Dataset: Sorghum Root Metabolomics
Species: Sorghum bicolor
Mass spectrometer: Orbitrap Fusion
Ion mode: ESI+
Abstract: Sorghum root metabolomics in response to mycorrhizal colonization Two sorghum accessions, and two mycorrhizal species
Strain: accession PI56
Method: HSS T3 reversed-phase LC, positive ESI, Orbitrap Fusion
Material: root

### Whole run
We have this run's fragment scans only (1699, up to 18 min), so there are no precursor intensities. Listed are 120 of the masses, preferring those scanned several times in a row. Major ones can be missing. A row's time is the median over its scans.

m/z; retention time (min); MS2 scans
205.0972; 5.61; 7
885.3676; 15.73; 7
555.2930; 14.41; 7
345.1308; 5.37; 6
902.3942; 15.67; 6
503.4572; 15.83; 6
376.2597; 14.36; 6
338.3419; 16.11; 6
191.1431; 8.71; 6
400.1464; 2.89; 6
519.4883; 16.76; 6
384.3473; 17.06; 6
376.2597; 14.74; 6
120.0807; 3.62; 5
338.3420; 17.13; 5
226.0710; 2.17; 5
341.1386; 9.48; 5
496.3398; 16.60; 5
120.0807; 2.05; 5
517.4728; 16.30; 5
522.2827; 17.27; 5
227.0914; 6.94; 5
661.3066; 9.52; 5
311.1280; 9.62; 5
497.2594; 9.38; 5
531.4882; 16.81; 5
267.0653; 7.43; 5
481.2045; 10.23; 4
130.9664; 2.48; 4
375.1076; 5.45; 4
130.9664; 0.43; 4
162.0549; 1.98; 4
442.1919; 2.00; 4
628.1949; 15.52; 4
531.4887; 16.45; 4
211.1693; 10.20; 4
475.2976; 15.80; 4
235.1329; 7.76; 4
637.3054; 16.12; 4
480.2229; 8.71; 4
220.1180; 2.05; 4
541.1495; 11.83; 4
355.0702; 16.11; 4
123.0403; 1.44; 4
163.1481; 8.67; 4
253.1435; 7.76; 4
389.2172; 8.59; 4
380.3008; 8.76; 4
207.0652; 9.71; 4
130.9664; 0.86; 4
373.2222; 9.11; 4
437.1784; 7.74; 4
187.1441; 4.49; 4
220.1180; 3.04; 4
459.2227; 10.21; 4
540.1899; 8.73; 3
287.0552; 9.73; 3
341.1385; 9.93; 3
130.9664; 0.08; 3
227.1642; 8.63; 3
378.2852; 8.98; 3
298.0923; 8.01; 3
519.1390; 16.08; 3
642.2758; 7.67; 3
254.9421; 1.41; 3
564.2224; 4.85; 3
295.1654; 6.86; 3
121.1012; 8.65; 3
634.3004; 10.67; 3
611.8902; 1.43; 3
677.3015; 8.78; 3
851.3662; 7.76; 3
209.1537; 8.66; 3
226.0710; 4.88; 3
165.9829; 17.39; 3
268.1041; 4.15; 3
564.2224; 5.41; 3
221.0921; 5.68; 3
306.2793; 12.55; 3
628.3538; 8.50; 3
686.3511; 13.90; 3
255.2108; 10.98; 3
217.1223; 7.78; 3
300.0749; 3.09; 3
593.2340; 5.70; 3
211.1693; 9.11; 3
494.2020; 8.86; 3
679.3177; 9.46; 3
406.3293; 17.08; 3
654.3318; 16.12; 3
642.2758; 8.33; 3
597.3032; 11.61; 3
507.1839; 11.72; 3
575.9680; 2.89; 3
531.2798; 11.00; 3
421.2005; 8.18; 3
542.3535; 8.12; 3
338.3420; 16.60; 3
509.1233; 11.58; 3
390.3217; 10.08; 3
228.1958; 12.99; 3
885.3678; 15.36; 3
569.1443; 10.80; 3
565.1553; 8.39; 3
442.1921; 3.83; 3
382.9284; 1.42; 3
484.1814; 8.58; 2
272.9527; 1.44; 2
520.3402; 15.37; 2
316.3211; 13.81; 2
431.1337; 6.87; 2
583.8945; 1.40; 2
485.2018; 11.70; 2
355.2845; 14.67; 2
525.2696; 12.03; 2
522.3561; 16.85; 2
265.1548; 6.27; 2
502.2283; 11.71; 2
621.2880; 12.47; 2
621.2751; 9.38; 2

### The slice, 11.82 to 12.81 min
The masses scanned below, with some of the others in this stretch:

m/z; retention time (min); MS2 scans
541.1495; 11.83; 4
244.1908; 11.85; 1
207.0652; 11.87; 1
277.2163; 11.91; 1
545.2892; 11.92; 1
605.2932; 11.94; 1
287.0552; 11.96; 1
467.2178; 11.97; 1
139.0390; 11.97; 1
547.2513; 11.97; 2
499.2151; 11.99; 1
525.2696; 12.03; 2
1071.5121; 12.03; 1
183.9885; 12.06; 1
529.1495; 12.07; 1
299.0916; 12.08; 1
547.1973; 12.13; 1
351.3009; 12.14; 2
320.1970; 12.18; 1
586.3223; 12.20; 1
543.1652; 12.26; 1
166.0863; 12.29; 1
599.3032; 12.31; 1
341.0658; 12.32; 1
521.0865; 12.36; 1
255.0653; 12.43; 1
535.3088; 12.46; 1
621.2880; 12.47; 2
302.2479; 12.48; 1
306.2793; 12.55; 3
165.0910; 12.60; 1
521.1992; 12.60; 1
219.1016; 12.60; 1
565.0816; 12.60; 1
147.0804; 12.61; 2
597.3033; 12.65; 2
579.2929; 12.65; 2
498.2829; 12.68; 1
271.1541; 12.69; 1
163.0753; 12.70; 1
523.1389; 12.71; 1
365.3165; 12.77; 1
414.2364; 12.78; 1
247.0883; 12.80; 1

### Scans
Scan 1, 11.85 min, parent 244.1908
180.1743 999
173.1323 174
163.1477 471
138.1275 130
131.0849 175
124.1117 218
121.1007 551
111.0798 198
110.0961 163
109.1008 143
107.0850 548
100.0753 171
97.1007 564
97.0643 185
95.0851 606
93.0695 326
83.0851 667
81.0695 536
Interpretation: Fragments: 180.1743 C12H22N+, 83.0851 C6H11+. The ion is C13H26NO3+. Estimated probability 1.00. Likely class: Fatty Acyls.

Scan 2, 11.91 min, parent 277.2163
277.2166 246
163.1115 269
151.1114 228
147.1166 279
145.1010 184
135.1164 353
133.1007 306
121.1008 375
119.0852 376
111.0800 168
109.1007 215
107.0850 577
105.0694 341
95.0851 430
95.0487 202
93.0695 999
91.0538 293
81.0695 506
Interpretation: Peaks explained: 121.1008 C9H13+, 119.0852 C9H11+, 107.0850 C8H11+, 95.0851 C7H11+, 93.0695 C7H9+, 81.0695 C6H9+. The ion is C18H29O2+. Estimated probability 1.00.

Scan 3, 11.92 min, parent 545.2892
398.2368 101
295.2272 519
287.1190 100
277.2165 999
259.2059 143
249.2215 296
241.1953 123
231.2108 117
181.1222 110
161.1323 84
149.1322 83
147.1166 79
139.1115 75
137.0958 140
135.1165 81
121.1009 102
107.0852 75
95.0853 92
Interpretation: Assigned product ions: 249.2215 C17H29O+, 241.1953 C18H25+, 231.2108 C17H27+, 181.1222 C11H17O2+, 137.0958 C9H13O+, 121.1009 C9H13+. Tentative composition C26H45N2O8S+.

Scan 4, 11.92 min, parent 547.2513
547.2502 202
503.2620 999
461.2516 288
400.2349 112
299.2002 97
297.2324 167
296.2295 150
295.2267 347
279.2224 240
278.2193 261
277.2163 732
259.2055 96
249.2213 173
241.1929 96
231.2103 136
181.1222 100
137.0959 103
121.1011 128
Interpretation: Peaks explained: 461.2516 C26H37O7+, 295.2267 C18H31O3+, 277.2163 C18H29O2+, 249.2213 C17H29O+, 231.2103 C17H27+, 121.1011 C9H13+. Tentative composition C27H40NaO10+. Estimated probability 0.50.

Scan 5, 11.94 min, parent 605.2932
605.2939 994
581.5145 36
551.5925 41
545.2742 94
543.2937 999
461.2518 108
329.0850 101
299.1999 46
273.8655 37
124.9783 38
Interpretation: Fragments: 461.2518 C26H37O7+, 329.0850 C14H17O9+. Likely formula C30H46O11 ([M+Na]+, ion C30H46NaO11+).

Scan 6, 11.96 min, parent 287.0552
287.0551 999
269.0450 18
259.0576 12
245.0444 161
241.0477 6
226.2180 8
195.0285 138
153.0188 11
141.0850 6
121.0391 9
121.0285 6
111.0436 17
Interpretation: Fragment formulas: 245.0444 C13H9O5+, 195.0285 C9H7O5+. The ion is C15H11O6+. Estimated probability 1.00.

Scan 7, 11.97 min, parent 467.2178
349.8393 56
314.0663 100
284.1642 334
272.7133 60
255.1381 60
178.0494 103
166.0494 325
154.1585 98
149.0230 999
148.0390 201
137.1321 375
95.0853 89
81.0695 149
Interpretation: Fragments: 284.1642 C18H22NO2+, 166.0494 C8H8NO3+, 149.0230 C8H5O3+, 137.1321 C10H17+. Likely formula C26H30N2O6 ([M+H]+, ion C26H31N2O6+). Estimated probability 0.91.

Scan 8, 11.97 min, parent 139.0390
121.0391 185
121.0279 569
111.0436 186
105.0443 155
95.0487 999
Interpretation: Fragment formulas: 121.0279 C7H5O2+, 111.0436 C6H7O2+, 95.0487 C6H7O+. Likely formula C7H6O3 ([M+H]+, ion C7H7O3+). Estimated probability 1.00. Likely class: Benzene and substituted derivatives.
Ranked candidates for C7H6O3 [M+H]+:
4-Hydroxybenzoic acid, O=C(O)c1ccc(O)cc1: 0.23
3-hydroxybenzoic acid, O=C(O)c1cccc(O)c1: 0.12
Salicylic acid, O=C(O)c1ccccc1O: 0.03
something else: 0.62

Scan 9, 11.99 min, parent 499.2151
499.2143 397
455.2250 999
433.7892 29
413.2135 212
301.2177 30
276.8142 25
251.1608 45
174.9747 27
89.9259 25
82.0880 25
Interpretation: Fragment formulas: 455.2250 C21H36NaO9+, 413.2135 C19H34NaO8+, 251.1608 C13H24NaO3+. Likely formula C22H36O11 ([M+Na]+, ion C22H36NaO11+). Estimated probability 0.92.

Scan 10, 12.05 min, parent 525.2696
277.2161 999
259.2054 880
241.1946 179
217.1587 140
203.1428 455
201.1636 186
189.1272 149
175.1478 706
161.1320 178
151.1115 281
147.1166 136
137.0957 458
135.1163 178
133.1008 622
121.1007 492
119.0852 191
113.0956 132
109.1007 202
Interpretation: Assigned product ions: 277.2161 C18H29O2+, 259.2054 C18H27O+, 175.1478 C13H19+, 137.0957 C9H13O+, 133.1008 C10H13+, 121.1007 C9H13+. Tentative composition C27H41O10+. Estimated probability 0.81.

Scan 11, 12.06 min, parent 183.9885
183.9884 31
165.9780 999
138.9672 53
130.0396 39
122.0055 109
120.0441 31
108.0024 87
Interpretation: Assigned product ions: 165.9780 C7H4NS2+, 122.0055 C6H4NS+. [M+H]+ of C7H5NOS2; best candidate, uncertain: 2-hydroxysulfanyl-1,3-benzothiazole, OSc1nc2ccccc2s1. Estimated probability 0.58.
Ranked candidates for C7H5NOS2 [M+H]+:
2-hydroxysulfanyl-1,3-benzothiazole, OSc1nc2ccccc2s1: 0.58
something else: 0.42

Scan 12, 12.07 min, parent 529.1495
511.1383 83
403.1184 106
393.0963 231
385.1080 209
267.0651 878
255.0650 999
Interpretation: Peaks explained: 511.1383 C30H23O8+, 393.0963 C22H17O7+, 267.0651 C16H11O4+, 255.0650 C15H11O4+. Likely formula C30H24O9 ([M+H]+, ion C30H25O9+). Estimated probability 0.96.
Ranked candidates for C30H24O9 [M+H]+:
Mahuannin D, Oc1ccc(C2Oc3c(c(O)cc4c3C3CC(c5ccc(O)cc5)(Oc5cc(O)cc(O)c53)O4)CC2O)cc1: 0.26
Oc1ccc(C2Oc3c(cc(O)c4c3C3CC(c5ccc(O)cc5)(Oc5cc(O)cc(O)c53)O4)CC2O)cc1 (in silico): 0.06
something else: 0.68

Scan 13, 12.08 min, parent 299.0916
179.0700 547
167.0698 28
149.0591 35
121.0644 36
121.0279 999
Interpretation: Peaks explained: 179.0700 C10H11O3+, 121.0279 C7H5O2+. The ion is C17H15O5+. Estimated probability 0.99.

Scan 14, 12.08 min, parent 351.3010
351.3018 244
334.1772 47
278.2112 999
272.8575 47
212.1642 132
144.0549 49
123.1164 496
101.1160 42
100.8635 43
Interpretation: Fragments: 278.2112 C17H28NO2+, 212.1642 C12H22NO2+, 123.1164 C9H15+. Likely formula C21H38N2O2 ([M+H]+, ion C21H39N2O2+). Estimated probability 0.94.
Ranked candidates for C21H38N2O2 [M+H]+:
CCCCCCCCC1CC(=O)N(C2CC(C)(C)NC(C)(C)C2)C1=O: 0.23
CCC1C(=O)N(C2CC(C)(C)NC(C)(C)C2)C(=O)C1C(C)(CC)CC: 0.05
CCC(C)(C)CC1C(=O)N(C2CC(C)(C)NC(C)(C)C2)C(=O)C1(C)C: 0.04
something else: 0.68

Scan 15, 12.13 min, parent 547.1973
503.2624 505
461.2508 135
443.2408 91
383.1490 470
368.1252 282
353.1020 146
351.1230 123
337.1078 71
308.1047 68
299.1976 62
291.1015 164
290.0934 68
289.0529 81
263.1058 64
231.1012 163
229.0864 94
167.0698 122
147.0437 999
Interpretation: Assigned product ions: 291.1015 C19H15O3+, 231.1012 C14H15O3+, 167.0698 C9H11O3+, 147.0437 C9H7O2+. Likely formula C31H30O9 ([M+H]+, ion C31H31O9+). Estimated probability 0.71.

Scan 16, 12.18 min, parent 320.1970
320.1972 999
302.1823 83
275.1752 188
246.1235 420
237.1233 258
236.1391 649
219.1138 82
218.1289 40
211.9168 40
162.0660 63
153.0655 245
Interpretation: Assigned ions: 275.1752 C16H23N2O2+, 246.1235 C13H16N3O2+, 237.1233 C12H17N2O3+, 236.1391 C12H18N3O2+, 162.0660 C8H8N3O+, 153.0655 C7H9N2O2+. Likely formula C17H25N3O3 ([M+H]+, ion C17H26N3O3+). Estimated probability 0.87.

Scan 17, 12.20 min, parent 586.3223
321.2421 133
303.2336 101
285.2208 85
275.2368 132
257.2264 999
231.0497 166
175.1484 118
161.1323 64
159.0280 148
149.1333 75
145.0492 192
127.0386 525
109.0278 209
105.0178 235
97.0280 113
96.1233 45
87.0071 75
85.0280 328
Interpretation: Likely formula C29H44O11 ([M+NH4]+, ion C29H48NO11+). Estimated probability 0.97.

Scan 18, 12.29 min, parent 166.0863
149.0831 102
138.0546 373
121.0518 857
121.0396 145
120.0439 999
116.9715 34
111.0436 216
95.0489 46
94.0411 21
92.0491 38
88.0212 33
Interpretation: Fragment formulas: 138.0546 C7H8NO2+, 120.0439 C7H6NO+, 111.0436 C6H7O2+, 95.0489 C6H7O+. [M+H]+ of C9H11NO2; best candidate, uncertain: (NE)-N-[(4-ethoxyphenyl)methylidene]hydroxylamine, CCOc1ccc(C=NO)cc1. Estimated probability 0.68.
Ranked candidates for C9H11NO2 [M+H]+:
(NE)-N-[(4-ethoxyphenyl)methylidene]hydroxylamine, CCOc1ccc(C=NO)cc1: 0.68
4-(1-oxidoazetidin-1-ium-1-yl)phenol, [O-][N+]1(c2ccc(O)cc2)CCC1: 0.05
something else: 0.27

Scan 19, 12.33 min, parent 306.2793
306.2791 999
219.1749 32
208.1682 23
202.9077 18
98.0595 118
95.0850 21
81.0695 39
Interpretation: Fragment formulas: 208.1682 C13H22NO+, 98.0595 C5H8NO+, 81.0695 C6H9+. Likely formula C20H35NO ([M+H]+, ion C20H36NO+). Estimated probability 0.94.

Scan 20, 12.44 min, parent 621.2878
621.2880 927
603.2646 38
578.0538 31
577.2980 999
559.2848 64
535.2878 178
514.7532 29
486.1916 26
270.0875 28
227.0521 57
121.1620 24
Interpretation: Assigned product ions: 577.2980 C29H46NaO10+, 559.2848 C29H44NaO9+, 535.2878 C29H43O9+, 227.0521 C8H12NaO6+. Likely formula C30H46O12 ([M+Na]+, ion C30H46NaO12+). Estimated probability 0.95.

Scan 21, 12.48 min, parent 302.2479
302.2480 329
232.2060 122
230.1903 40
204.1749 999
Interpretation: Peaks explained: 232.2060 C16H26N+, 230.1903 C16H24N+, 204.1749 C14H22N+. The ion is C20H32NO+. Estimated probability 1.00.

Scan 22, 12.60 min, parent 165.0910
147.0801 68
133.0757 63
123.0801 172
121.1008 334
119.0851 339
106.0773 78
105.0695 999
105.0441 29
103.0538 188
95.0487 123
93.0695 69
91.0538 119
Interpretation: Level 3: related to the [M+H]+ ion of 6-Methylcoumarin, Cc1ccc2oc(=O)ccc2c1, with +H4 (+4.0313 Da). Ion C10H13O2+, neutral C10H12O2. Probably four more hydrogens; the site is not known. The scaffold is a hypothesis.

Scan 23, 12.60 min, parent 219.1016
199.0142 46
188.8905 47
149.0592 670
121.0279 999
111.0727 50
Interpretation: Fragments: 149.0592 C9H9O2+, 121.0279 C7H5O2+. The ion is C13H15O3+. Estimated probability 0.99.
Ranked candidates for C13H16O4 [M+H-H2O]+:
4-(4-ethoxyphenyl)-2-methyl-4-oxobutanoic acid, CCOc1ccc(C(=O)CC(C)C(=O)O)cc1: 0.35
5-(4-ethoxyphenyl)-5-oxopentanoic acid, CCOc1ccc(C(=O)CCCC(=O)O)cc1: 0.09
4-(4-ethoxyphenyl)-3-methyl-4-oxobutanoic acid, CCOc1ccc(C(=O)C(C)CC(=O)O)cc1: 0.06
something else: 0.50

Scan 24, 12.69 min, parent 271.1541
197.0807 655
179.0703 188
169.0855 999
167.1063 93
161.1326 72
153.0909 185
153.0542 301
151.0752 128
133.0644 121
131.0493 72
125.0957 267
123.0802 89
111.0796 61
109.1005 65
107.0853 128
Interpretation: Likely formula C14H22O5 ([M+H]+, ion C14H23O5+). Estimated probability 0.94.

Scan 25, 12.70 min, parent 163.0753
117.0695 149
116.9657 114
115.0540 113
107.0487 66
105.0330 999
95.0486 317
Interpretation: The ion is C10H11O2+. Estimated probability 1.00.

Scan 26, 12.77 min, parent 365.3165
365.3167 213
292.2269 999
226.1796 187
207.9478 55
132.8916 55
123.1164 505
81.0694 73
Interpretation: Peaks explained: 292.2269 C18H30NO2+, 226.1796 C13H24NO2+, 123.1164 C9H15+, 81.0694 C6H9+. Likely formula C22H40N2O2 ([M+H]+, ion C22H41N2O2+). Estimated probability 0.98.
Ranked candidates for C22H40N2O2 [M+H]+:
CCC(C)(CC)C1C(=O)N(C2CC(C)(C)NC(C)(C)C2)C(=O)C1C(C)C: 0.06
CCCCCCCCCC1CC(=O)N(C2CC(C)(C)NC(C)(C)C2)C1=O (in silico): 0.04
something else: 0.90

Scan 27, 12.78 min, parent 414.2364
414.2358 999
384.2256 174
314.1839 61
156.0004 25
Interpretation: Likely formula C21H33N3O4 ([M+Na]+, ion C21H33N3NaO4+). Another ion of the same compound would help confirm this. Estimated probability 0.93.

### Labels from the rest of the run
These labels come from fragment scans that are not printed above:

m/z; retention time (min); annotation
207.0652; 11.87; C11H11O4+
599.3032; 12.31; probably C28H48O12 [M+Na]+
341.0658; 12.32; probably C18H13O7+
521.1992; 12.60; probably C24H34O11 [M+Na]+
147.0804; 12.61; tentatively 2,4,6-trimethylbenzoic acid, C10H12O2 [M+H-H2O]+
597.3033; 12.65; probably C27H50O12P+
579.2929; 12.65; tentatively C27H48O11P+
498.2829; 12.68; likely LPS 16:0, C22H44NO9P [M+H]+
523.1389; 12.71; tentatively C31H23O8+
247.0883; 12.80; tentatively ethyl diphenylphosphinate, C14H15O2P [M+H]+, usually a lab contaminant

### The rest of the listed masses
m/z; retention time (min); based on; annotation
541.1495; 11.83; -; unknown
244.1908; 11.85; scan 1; C13H26NO3+
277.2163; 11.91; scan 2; C18H29O2+
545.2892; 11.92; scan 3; tentatively C26H45N2O8S+
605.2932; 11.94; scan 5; probably C30H46O11 [M+Na]+
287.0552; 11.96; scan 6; C15H11O6+
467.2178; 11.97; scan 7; probably C26H30N2O6 [M+H]+
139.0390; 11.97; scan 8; probably C7H6O3 [M+H]+
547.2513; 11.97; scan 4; tentatively C27H40NaO10+
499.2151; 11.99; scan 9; probably C22H36O11 [M+Na]+
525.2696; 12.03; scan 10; tentatively C27H41O10+
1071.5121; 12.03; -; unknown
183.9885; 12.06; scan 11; tentatively 2-hydroxysulfanyl-1,3-benzothiazole, C7H5NOS2 [M+H]+, usually a lab contaminant
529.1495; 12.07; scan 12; probably C30H24O9 [M+H]+
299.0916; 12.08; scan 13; C17H15O5+
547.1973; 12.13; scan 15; probably C31H30O9 [M+H]+
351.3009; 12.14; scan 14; probably C21H38N2O2 [M+H]+
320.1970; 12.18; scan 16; probably C17H25N3O3 [M+H]+
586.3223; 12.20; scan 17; probably C29H44O11 [M+NH4]+
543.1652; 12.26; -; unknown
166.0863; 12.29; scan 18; tentatively (NE)-N-[(4-ethoxyphenyl)methylidene]hydroxylamine, C9H11NO2 [M+H]+
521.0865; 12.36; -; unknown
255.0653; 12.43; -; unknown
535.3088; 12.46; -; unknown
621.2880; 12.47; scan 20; probably C30H46O12 [M+Na]+
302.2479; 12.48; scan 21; C20H32NO+
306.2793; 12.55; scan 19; probably C20H35NO [M+H]+
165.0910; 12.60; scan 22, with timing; probably [M+H]+ of the molecule that gives 147.0804 (tentatively 2,4,6-trimethylbenzoic acid)
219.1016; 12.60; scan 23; C13H15O3+
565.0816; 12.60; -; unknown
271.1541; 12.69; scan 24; probably C14H22O5 [M+H]+
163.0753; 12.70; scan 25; C10H11O2+
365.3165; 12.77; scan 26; probably C22H40N2O2 [M+H]+
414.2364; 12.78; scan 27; probably C21H33N3O4 [M+Na]+

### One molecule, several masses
- At 12.61 min, 2 masses probably come from one molecule, tentatively 2,4,6-trimethylbenzoic acid (C10H12O2): 147.0804 [M+H-H2O]+ and 165.0910 [M+H]+.